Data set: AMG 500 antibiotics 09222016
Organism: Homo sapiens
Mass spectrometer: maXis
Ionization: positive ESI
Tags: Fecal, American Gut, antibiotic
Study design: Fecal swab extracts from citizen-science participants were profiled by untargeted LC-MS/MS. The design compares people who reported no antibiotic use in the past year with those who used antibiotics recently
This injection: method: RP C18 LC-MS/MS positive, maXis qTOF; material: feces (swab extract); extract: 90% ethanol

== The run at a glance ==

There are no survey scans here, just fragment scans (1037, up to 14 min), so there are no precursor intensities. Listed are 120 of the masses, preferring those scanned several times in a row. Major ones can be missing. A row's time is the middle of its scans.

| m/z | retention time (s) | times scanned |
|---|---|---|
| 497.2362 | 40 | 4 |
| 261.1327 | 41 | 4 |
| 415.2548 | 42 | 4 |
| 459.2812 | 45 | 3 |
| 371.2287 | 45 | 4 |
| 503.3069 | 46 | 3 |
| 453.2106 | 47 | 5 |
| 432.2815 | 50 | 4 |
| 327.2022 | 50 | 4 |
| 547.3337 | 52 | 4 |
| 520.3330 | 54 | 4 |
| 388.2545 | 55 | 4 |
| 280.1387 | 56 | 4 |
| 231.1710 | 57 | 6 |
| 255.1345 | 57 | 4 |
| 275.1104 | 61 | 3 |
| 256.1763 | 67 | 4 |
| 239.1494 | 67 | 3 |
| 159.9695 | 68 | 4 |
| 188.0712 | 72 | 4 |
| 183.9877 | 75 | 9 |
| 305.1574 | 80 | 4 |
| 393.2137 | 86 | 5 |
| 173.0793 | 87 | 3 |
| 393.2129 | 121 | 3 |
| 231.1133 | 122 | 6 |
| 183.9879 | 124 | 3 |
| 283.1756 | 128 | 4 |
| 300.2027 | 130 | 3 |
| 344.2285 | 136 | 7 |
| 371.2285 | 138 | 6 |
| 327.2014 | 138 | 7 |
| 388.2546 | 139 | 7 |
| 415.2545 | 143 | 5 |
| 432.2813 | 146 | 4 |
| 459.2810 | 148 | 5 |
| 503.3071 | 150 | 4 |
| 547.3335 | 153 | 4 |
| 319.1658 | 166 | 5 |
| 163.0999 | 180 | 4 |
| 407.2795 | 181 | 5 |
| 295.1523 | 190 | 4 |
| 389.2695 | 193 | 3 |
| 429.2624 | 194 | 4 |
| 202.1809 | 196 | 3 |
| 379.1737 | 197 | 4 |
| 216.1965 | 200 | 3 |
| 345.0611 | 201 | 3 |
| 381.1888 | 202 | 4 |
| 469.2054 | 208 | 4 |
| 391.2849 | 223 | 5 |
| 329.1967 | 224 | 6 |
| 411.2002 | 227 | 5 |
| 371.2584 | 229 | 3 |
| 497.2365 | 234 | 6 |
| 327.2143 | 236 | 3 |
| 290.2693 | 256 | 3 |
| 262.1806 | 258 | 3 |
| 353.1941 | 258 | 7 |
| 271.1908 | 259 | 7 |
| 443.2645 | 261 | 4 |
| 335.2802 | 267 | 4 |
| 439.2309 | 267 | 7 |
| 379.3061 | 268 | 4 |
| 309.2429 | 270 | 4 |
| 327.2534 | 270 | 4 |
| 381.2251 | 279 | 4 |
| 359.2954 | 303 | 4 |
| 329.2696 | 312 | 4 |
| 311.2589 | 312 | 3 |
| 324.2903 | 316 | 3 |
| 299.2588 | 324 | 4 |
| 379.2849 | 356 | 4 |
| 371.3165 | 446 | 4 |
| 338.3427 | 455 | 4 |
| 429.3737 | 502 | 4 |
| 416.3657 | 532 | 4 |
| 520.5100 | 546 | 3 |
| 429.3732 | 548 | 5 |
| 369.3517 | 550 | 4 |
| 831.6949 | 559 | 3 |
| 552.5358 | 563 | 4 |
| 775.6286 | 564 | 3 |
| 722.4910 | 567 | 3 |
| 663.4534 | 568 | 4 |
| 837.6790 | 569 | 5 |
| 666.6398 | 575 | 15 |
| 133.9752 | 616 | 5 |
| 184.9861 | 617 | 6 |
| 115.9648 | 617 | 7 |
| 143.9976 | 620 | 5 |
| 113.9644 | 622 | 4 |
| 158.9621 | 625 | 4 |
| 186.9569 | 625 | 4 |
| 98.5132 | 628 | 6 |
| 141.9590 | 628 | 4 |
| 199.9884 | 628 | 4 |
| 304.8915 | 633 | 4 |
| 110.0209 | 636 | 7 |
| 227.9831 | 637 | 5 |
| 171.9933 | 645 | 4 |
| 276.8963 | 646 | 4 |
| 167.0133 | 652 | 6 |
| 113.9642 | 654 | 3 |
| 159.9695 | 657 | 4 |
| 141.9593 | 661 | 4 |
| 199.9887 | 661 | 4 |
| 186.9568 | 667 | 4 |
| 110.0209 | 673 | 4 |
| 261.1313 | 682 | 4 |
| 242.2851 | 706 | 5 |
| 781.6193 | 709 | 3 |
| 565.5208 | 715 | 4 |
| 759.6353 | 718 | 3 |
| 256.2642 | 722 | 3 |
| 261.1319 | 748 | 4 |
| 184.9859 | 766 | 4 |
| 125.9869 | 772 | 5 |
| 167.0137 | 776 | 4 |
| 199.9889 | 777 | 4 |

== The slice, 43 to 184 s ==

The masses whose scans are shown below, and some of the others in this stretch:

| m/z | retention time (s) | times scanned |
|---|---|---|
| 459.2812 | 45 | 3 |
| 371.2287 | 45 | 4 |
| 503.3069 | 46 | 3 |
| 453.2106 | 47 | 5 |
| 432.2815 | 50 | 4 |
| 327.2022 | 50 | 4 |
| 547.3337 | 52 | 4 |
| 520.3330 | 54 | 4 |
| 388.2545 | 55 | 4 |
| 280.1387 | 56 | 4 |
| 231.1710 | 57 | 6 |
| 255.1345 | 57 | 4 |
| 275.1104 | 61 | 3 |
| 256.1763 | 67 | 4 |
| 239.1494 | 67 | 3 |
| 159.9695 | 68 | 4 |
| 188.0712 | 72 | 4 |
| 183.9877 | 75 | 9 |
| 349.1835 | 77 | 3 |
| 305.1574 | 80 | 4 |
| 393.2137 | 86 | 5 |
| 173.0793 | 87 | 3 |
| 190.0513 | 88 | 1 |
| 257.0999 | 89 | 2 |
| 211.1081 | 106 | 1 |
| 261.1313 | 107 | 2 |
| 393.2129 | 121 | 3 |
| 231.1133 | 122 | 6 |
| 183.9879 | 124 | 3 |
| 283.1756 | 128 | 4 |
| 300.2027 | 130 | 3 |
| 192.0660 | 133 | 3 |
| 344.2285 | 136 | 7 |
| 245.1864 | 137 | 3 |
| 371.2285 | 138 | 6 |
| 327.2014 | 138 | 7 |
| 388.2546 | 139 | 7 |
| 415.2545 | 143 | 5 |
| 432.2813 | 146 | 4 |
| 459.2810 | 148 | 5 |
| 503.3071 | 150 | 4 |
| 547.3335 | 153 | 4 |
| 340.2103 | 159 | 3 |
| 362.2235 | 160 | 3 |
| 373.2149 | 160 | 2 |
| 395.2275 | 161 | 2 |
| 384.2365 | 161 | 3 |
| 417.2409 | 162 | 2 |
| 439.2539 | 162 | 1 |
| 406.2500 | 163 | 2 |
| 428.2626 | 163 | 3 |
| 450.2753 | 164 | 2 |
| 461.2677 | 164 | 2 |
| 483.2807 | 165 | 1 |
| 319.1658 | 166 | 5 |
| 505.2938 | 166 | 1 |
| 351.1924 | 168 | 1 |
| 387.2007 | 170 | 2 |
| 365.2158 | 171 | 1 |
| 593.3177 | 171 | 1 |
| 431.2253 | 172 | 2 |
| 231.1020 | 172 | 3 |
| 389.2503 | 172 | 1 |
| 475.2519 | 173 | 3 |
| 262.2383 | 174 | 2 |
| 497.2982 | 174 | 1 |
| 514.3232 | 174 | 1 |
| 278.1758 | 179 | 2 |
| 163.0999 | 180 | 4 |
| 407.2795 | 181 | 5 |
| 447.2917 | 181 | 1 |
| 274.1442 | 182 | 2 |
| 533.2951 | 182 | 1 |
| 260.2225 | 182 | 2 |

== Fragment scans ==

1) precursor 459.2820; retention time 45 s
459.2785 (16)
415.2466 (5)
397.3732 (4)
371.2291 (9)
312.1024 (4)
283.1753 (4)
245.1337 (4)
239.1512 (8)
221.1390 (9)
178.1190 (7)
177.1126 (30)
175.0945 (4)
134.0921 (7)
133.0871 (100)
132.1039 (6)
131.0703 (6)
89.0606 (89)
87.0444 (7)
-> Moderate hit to decaethylene glycol, C(CO)OCCOCCOCCOCCOCCOCCOCCOCCOCCO; C20H42O11 as [M+H]+. The formula is firmer than the structure. Compound class: Organooxygen compounds.
Fragment ions: 459.2785 C20H43O11+ precursor; 371.2291 C16H35O9+; 283.1753 C12H27O7+; 221.1390 C10H21O5+; 177.1126 C8H17O4+; 133.0871 C6H13O3+; 131.0703 C6H11O3+; 89.0606 C4H9O2+; 87.0444 C4H7O2+

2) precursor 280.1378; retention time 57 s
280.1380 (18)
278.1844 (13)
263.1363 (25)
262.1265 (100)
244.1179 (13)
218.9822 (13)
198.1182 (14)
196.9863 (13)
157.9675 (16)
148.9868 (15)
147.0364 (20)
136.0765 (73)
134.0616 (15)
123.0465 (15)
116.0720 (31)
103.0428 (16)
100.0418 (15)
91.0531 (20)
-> Losses from the precursor: 2 H2O to 244.1179. Fragments with one fitting formula: 136.0765 C8H10NO+. Commonly read as 136.0765 (tyrosine immonium), though other structures fit. No confident formula. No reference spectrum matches.

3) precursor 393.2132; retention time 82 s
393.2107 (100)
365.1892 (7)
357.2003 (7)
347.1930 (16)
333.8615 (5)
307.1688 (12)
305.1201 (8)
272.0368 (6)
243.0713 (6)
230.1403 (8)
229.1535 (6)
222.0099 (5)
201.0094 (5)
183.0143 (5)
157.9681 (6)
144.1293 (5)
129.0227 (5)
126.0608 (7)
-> No confident formula. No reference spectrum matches.

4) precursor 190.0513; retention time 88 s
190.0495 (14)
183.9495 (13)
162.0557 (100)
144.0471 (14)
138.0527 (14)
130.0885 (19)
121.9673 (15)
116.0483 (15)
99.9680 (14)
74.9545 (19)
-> Ion formula C10H8NO3+; adduct and structure open. This scan alone may not settle the call.

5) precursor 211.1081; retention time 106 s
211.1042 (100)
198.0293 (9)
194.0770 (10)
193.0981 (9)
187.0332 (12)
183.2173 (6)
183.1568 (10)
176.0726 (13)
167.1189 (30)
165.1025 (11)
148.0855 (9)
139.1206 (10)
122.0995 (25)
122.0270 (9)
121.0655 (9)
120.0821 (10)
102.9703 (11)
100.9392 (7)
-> Losses from the precursor: H2O to 193.0981, CO2 to 167.1189, CH2O2 to 165.1025. Fragments with one fitting formula: 167.1189 C9H15N2O+, 121.0655 C8H9O+, 120.0821 C8H10N+. Commonly read as 120.0821 (phenylalanine immonium), though other structures fit. No confident formula. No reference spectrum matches.

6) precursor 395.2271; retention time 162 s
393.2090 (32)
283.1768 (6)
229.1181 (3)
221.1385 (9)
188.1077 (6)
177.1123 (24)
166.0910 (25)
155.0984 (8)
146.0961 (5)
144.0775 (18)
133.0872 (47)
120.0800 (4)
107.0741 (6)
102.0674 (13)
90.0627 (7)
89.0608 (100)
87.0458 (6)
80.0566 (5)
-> Fragments with one fitting formula: 146.0961 C10H12N+, 133.0872 C6H13O3+, 89.0608 C4H9O2+. Commonly read as 133.0872 (polyethylene glycol unit), 89.0608 (polyethylene glycol unit), though other structures fit. No confident formula. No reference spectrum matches.

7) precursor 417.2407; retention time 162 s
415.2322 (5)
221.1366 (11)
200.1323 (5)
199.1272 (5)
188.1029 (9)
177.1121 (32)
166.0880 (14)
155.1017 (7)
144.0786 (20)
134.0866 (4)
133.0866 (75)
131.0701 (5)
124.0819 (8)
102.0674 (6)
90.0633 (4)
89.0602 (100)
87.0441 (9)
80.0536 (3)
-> Reads as magnesium adduct ion (MgC13H37N4O9+).

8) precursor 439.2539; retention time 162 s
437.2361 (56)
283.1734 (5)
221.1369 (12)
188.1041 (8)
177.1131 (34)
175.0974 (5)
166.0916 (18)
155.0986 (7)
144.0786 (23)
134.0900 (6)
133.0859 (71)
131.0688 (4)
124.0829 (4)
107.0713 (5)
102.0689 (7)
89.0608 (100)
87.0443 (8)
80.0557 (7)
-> Fragments with one fitting formula: 89.0608 C4H9O2+, 87.0443 C4H7O2+. Commonly read as 89.0608 (polyethylene glycol unit), though other structures fit. No confident formula. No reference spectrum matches.

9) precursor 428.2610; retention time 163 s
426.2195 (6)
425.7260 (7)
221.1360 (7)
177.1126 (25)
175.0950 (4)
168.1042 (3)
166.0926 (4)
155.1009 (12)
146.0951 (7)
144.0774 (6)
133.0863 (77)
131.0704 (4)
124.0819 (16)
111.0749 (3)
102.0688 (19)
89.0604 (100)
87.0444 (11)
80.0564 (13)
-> Fragments with one fitting formula: 89.0604 C4H9O2+, 87.0444 C4H7O2+. Commonly read as 89.0604 (polyethylene glycol unit), though other structures fit. No confident formula. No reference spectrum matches.

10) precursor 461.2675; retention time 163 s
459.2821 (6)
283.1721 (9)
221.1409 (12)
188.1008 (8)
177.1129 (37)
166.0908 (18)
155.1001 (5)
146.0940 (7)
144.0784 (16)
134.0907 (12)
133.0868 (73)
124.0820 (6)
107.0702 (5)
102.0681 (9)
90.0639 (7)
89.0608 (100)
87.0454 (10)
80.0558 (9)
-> Fragments with one fitting formula: 133.0868 C6H13O3+, 89.0608 C4H9O2+. Commonly read as 133.0868 (polyethylene glycol unit), 89.0608 (polyethylene glycol unit), though other structures fit. No confident formula. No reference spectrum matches.

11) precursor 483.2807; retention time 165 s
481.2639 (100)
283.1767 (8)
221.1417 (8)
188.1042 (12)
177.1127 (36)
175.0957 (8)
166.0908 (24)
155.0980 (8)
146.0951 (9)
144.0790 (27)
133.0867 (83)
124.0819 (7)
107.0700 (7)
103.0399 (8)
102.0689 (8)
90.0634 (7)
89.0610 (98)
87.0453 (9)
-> Fragments with one fitting formula: 133.0867 C6H13O3+, 107.0700 C4H11O3+, 103.0399 C4H7O3+, 87.0453 C4H7O2+. Commonly read as 133.0867 (polyethylene glycol unit), though other structures fit. No confident formula. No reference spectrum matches.

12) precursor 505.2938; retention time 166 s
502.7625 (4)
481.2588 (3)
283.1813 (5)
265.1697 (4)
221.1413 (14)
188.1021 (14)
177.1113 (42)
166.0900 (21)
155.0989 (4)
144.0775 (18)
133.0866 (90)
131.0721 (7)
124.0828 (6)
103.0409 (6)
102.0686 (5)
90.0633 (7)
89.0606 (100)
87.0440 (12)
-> Fragments with one fitting formula: 133.0866 C6H13O3+, 89.0606 C4H9O2+, 87.0440 C4H7O2+. Commonly read as 133.0866 (polyethylene glycol unit), 89.0606 (polyethylene glycol unit), though other structures fit. No confident formula. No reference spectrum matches.

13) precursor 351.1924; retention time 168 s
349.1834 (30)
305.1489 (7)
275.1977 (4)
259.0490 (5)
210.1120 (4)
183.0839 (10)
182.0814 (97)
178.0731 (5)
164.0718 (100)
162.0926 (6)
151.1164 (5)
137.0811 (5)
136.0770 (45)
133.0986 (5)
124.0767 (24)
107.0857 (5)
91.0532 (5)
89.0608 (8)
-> C18H27N2O5+; most likely C18H26N2O5 as [M+H]+. No structure assigned.
Fragment ions: 305.1489 C16H21N2O4+; 210.1120 C11H16NO3+; 182.0814 C9H12NO3+; 164.0718 C9H10NO2+; 162.0926 C10H12NO+; 136.0770 C8H10NO+; 124.0767 C7H10NO+; 107.0857 C8H11+

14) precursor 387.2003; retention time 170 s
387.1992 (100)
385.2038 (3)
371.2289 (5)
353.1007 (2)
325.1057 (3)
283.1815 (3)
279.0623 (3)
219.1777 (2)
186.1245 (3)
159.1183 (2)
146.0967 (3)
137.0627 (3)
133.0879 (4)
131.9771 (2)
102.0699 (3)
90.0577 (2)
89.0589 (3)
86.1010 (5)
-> Best ion formula, uncertain: C17H32NaO8+. This ion alone may not settle the call.

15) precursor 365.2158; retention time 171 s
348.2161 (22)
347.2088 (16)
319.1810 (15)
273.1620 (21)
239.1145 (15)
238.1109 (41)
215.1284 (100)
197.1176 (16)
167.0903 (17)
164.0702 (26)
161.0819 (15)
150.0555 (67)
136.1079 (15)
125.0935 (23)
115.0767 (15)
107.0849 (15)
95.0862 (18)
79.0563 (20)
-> Best ion formula, uncertain: C17H33O8+. This scan alone may not settle the call. Some main peaks are unassigned, so the spectrum may be mixed.

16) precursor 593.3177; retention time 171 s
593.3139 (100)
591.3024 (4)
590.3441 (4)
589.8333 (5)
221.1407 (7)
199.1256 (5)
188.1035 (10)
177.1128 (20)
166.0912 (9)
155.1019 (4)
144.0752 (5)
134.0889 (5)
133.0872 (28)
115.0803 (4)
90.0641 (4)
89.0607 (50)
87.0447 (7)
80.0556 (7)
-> Fragments with one fitting formula: 133.0872 C6H13O3+, 89.0607 C4H9O2+, 87.0447 C4H7O2+. Commonly read as 133.0872 (polyethylene glycol unit), 89.0607 (polyethylene glycol unit), though other structures fit. No confident formula. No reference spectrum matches.

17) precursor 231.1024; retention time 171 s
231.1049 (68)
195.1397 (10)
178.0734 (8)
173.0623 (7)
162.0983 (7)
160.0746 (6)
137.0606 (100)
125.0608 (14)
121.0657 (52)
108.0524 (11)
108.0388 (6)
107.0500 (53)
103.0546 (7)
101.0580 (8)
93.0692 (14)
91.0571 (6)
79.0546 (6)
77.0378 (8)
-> Formula candidates: C14H15O3+ 0.82. Under C14H15O3+: assigned ions: 137.0606 C8H9O2+, 125.0608 C7H9O2+, 121.0657 C8H9O+, 107.0500 C7H7O+, 103.0546 C8H7+, 93.0692 C7H9+, 79.0546 C6H7+. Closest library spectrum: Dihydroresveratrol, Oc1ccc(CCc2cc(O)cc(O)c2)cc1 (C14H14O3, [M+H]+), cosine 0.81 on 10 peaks; too weak to name it.

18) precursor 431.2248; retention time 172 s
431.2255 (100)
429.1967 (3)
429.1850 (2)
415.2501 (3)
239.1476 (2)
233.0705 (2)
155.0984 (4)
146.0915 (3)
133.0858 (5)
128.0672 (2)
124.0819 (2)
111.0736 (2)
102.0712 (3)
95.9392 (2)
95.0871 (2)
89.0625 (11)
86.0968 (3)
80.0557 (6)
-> Fragments with one fitting formula: 86.0968 C5H12N+. Commonly read as 86.0968 (leucine or isoleucine immonium), though other structures fit. No confident formula. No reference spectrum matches.

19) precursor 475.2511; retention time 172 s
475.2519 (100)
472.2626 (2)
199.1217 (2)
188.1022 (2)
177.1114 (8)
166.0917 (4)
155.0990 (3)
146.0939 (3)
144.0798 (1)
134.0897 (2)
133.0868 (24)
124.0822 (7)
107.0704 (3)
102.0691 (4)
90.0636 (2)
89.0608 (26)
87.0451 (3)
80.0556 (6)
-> C21H40NaO10+; most likely C21H40O10 as [M+Na]+. No structure assigned. This ion alone may not settle the call.
Fragment ions: 475.2519 C21H40NaO10+ precursor; 133.0868 C6H13O3+; 107.0704 C4H11O3+; 89.0608 C4H9O2+; 87.0451 C4H7O2+

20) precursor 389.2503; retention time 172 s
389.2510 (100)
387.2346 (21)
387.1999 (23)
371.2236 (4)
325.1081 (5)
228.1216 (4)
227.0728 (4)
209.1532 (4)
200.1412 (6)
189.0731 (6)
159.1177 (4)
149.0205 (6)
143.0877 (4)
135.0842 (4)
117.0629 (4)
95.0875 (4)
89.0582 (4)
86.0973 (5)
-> Fragments with one fitting formula: 159.1177 C12H15+, 86.0973 C5H12N+. Commonly read as 86.0973 (leucine or isoleucine immonium), though other structures fit. No confident formula. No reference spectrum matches.

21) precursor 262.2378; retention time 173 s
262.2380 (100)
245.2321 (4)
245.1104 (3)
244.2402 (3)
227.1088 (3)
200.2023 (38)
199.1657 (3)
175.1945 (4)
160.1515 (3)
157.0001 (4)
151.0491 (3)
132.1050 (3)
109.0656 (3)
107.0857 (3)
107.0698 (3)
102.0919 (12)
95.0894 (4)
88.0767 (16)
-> C14H32NO3+; most likely C14H31NO3 as [M+H]+. No structure assigned.
Fragment ions: 262.2380 C14H32NO3+ precursor; 200.2023 C12H26NO+; 109.0656 C7H9O+; 107.0857 C8H11+; 107.0698 C4H11O3+; 102.0919 C5H12NO+; 88.0767 C4H10NO+

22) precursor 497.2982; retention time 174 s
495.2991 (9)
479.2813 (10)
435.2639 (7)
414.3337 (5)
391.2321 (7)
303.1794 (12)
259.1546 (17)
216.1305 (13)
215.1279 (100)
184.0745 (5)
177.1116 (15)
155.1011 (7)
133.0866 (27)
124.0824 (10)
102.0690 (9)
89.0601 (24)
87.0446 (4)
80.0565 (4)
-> Best ion formula, uncertain: C23H45O11+.
Chance of each structure for C23H44O11 [M+H]+: 13% O=C(O)CCCCCCCC(=O)OCCOCCOCCOCCOCCOCCOCCO (in silico); 87% not listed
Fragment ions: 391.2321 C19H35O8+; 303.1794 C15H27O6+; 259.1546 C13H23O5+; 215.1279 C11H19O4+; 133.0866 C6H13O3+; 89.0601 C4H9O2+

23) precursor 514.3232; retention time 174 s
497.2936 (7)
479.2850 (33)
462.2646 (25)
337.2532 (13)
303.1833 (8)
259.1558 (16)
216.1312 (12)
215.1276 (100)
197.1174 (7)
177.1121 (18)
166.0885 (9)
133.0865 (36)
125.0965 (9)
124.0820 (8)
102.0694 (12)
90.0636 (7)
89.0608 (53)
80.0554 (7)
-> C23H48NO11+; most likely C23H44O11 as [M+NH4]+. No structure assigned.
Chance of each structure for C23H44O11 [M+NH4]+: 18% O=C(O)CCCCCCCC(=O)OCCOCCOCCOCCOCCOCCOCCO (in silico); 82% not listed
Fragment ions: 479.2850 C23H43O10+; 259.1558 C13H23O5+; 215.1276 C11H19O4+; 197.1174 C11H17O3+; 177.1121 C8H17O4+; 133.0865 C6H13O3+; 125.0965 C8H13O+; 89.0608 C4H9O2+

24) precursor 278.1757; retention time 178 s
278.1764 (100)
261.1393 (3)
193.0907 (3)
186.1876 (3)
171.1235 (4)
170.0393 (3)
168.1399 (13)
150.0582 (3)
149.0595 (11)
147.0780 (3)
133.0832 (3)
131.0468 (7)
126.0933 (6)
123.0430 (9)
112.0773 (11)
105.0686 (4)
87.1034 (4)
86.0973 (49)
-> C16H24NO3+; most likely C16H23NO3 as [M+H]+. No structure assigned.
Chance of each structure for C16H23NO3 [M+H]+: 15% O=C(CCCCc1ccc(O)c(O)c1)N1CCCCC1; 85% not listed
Fragment ions: 278.1764 C16H24NO3+ precursor; 149.0595 C9H9O2+; 86.0973 C5H12N+

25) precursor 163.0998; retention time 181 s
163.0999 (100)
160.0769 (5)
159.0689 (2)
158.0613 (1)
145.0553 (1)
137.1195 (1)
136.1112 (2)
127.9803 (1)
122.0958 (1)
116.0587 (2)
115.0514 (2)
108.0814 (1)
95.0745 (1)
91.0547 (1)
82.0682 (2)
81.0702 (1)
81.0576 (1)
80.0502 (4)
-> Fragments with one fitting formula: 108.0814 C7H10N+, 91.0547 C7H7+, 80.0502 C5H6N+. Commonly read as 91.0547 (benzyl or tropylium), though other structures fit. No confident formula. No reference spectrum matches.

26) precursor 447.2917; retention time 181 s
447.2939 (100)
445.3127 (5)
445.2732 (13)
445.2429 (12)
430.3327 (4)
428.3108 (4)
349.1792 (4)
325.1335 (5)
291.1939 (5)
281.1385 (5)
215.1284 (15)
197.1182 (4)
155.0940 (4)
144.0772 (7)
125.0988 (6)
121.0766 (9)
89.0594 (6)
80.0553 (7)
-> Best ion formula, uncertain: C21H44NaO8+. This ion alone may not settle the call.

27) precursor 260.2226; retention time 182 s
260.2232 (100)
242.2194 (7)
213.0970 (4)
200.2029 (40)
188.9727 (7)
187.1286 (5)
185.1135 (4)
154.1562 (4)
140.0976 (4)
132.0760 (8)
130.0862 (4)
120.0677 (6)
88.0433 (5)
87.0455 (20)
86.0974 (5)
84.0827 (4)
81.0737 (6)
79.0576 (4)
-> Best ion formula, uncertain: C14H30NO3+.

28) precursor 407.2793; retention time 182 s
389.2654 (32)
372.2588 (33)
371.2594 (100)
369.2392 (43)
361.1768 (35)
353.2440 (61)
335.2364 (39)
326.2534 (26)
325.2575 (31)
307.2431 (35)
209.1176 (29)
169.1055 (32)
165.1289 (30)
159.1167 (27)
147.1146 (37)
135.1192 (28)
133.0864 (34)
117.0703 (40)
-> Ion formula C24H39O5+; adduct and structure open. Some main peaks are unassigned, so the spectrum may be mixed.

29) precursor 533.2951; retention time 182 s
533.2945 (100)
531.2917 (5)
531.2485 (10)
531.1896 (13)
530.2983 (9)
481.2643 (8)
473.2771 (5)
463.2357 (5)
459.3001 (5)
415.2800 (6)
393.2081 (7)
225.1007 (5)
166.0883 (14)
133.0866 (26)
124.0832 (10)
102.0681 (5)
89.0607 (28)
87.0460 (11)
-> Best ion formula, uncertain: C26H45O11+.

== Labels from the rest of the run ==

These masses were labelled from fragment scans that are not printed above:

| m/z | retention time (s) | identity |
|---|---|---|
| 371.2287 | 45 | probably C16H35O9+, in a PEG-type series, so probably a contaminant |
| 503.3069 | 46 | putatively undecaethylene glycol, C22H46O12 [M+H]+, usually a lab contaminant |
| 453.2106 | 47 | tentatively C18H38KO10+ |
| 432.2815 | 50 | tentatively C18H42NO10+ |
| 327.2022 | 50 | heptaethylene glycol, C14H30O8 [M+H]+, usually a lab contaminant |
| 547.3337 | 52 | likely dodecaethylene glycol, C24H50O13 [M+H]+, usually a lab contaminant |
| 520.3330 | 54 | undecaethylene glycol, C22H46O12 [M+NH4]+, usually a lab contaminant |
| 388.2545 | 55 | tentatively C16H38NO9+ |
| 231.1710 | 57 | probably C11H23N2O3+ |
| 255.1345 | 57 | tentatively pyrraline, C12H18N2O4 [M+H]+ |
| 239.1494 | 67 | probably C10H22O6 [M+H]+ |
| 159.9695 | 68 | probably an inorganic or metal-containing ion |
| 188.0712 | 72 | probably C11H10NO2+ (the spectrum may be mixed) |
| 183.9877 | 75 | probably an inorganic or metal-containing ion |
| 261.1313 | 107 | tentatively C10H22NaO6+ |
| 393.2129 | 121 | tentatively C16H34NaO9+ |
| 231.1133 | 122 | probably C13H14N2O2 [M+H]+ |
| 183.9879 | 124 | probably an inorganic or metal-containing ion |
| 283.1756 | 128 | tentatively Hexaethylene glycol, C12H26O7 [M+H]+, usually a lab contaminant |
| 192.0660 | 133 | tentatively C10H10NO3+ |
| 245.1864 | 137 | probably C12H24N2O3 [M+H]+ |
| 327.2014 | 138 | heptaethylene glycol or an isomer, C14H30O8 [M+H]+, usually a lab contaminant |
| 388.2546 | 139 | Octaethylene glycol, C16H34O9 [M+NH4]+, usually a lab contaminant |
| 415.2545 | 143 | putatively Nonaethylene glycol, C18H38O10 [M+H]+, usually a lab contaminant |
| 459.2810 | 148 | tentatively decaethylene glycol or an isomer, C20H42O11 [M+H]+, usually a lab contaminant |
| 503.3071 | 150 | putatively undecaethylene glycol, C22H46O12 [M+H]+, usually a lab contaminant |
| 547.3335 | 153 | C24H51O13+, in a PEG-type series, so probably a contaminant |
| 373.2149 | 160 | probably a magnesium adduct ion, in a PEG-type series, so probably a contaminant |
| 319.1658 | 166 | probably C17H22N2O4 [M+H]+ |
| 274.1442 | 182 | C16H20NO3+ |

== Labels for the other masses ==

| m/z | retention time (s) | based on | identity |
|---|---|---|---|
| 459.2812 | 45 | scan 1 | tentatively decaethylene glycol or an isomer, C20H42O11 [M+H]+, usually a lab contaminant |
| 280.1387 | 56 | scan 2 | unknown |
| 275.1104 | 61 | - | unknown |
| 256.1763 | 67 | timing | probably [M+NH4]+ of the molecule that gives 239.1494 (C10H22O6) |
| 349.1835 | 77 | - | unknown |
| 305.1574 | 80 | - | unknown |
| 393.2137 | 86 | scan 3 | unknown |
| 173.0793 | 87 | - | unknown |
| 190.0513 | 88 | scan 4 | probably C10H8NO3+ |
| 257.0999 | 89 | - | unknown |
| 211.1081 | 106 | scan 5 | unknown |
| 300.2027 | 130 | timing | probably [M+NH4]+ of the molecule that gives 283.1756 (tentatively Hexaethylene glycol), usually a lab contaminant |
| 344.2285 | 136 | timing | probably [M+NH4]+ of the molecule that gives 327.2014 (heptaethylene glycol or an isomer), usually a lab contaminant |
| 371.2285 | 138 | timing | probably [M+H]+ of the molecule that gives 388.2546 (Octaethylene glycol), usually a lab contaminant |
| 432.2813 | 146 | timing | probably [M+NH4]+ of the molecule that gives 415.2545 (putatively Nonaethylene glycol), usually a lab contaminant |
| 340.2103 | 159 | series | probably a PEG-type polymer or detergent, one of a series with steps of C2H4O |
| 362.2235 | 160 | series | probably a PEG-type polymer or detergent, one of a series with steps of C2H4O |
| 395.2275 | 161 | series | probably a PEG-type polymer or detergent, one of a series with steps of C2H4O |
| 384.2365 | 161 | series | probably a PEG-type polymer or detergent, one of a series with steps of C2H4O |
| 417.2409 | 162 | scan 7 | probably a magnesium adduct ion, in a PEG-type series, so probably a contaminant |
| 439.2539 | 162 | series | probably a PEG-type polymer or detergent, one of a series with steps of C2H4O |
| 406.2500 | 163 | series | probably a PEG-type polymer or detergent, one of a series with steps of C2H4O |
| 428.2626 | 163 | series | probably a PEG-type polymer or detergent, one of a series with steps of C2H4O |
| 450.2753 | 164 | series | probably a PEG-type polymer or detergent, one of a series with steps of C2H4O |
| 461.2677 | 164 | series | probably a PEG-type polymer or detergent, one of a series with steps of C2H4O |
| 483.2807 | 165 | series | probably a PEG-type polymer or detergent, one of a series with steps of C2H4O |
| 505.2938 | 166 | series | probably a PEG-type polymer or detergent, one of a series with steps of C2H4O |
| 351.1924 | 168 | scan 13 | probably C18H26N2O5 [M+H]+ |
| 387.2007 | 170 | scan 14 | tentatively C17H32NaO8+ |
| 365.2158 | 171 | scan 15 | tentatively C17H33O8+ (the spectrum may be mixed) |
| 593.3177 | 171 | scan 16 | unknown |
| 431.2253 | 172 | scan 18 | unknown |
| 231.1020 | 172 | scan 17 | unknown |
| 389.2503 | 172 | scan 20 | unknown |
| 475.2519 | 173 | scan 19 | probably C21H40O10 [M+Na]+ |
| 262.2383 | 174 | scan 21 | probably C14H31NO3 [M+H]+ |
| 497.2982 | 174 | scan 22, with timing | probably [M+H]+ of the molecule that gives 514.3232 (C23H44O11) |
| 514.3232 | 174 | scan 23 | probably C23H44O11 [M+NH4]+ |
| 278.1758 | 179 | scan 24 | probably C16H23NO3 [M+H]+ |
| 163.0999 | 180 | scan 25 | unknown |
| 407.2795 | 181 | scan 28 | probably C24H39O5+ (the spectrum may be mixed) |
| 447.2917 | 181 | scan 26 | tentatively C21H44NaO8+ |
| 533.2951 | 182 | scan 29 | tentatively C26H45O11+ |
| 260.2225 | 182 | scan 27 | tentatively C14H30NO3+ |

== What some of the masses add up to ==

- At 67 s, 2 masses probably come from one molecule, C10H22O6: 239.1494 [M+H]+ and 256.1763 [M+NH4]+.
- At 128 s, 2 masses probably come from one molecule, tentatively Hexaethylene glycol (C12H26O7), usually a lab contaminant: 283.1756 [M+H]+ and 300.2027 [M+NH4]+.
- At 138 s, 2 masses probably come from one molecule, heptaethylene glycol or an isomer (C14H30O8), usually a lab contaminant: 327.2014 [M+H]+ and 344.2285 [M+NH4]+.
- At 139 s, 2 masses probably come from one molecule, Octaethylene glycol (C16H34O9), usually a lab contaminant: 388.2546 [M+NH4]+ and 371.2285 [M+H]+.
- At 143 s, 2 masses probably come from one molecule, putatively Nonaethylene glycol (C18H38O10), usually a lab contaminant: 415.2545 [M+H]+ and 432.2813 [M+NH4]+.
- At 174 s, 2 masses probably come from one molecule, C23H44O11: 514.3232 [M+NH4]+ and 497.2982 [M+H]+.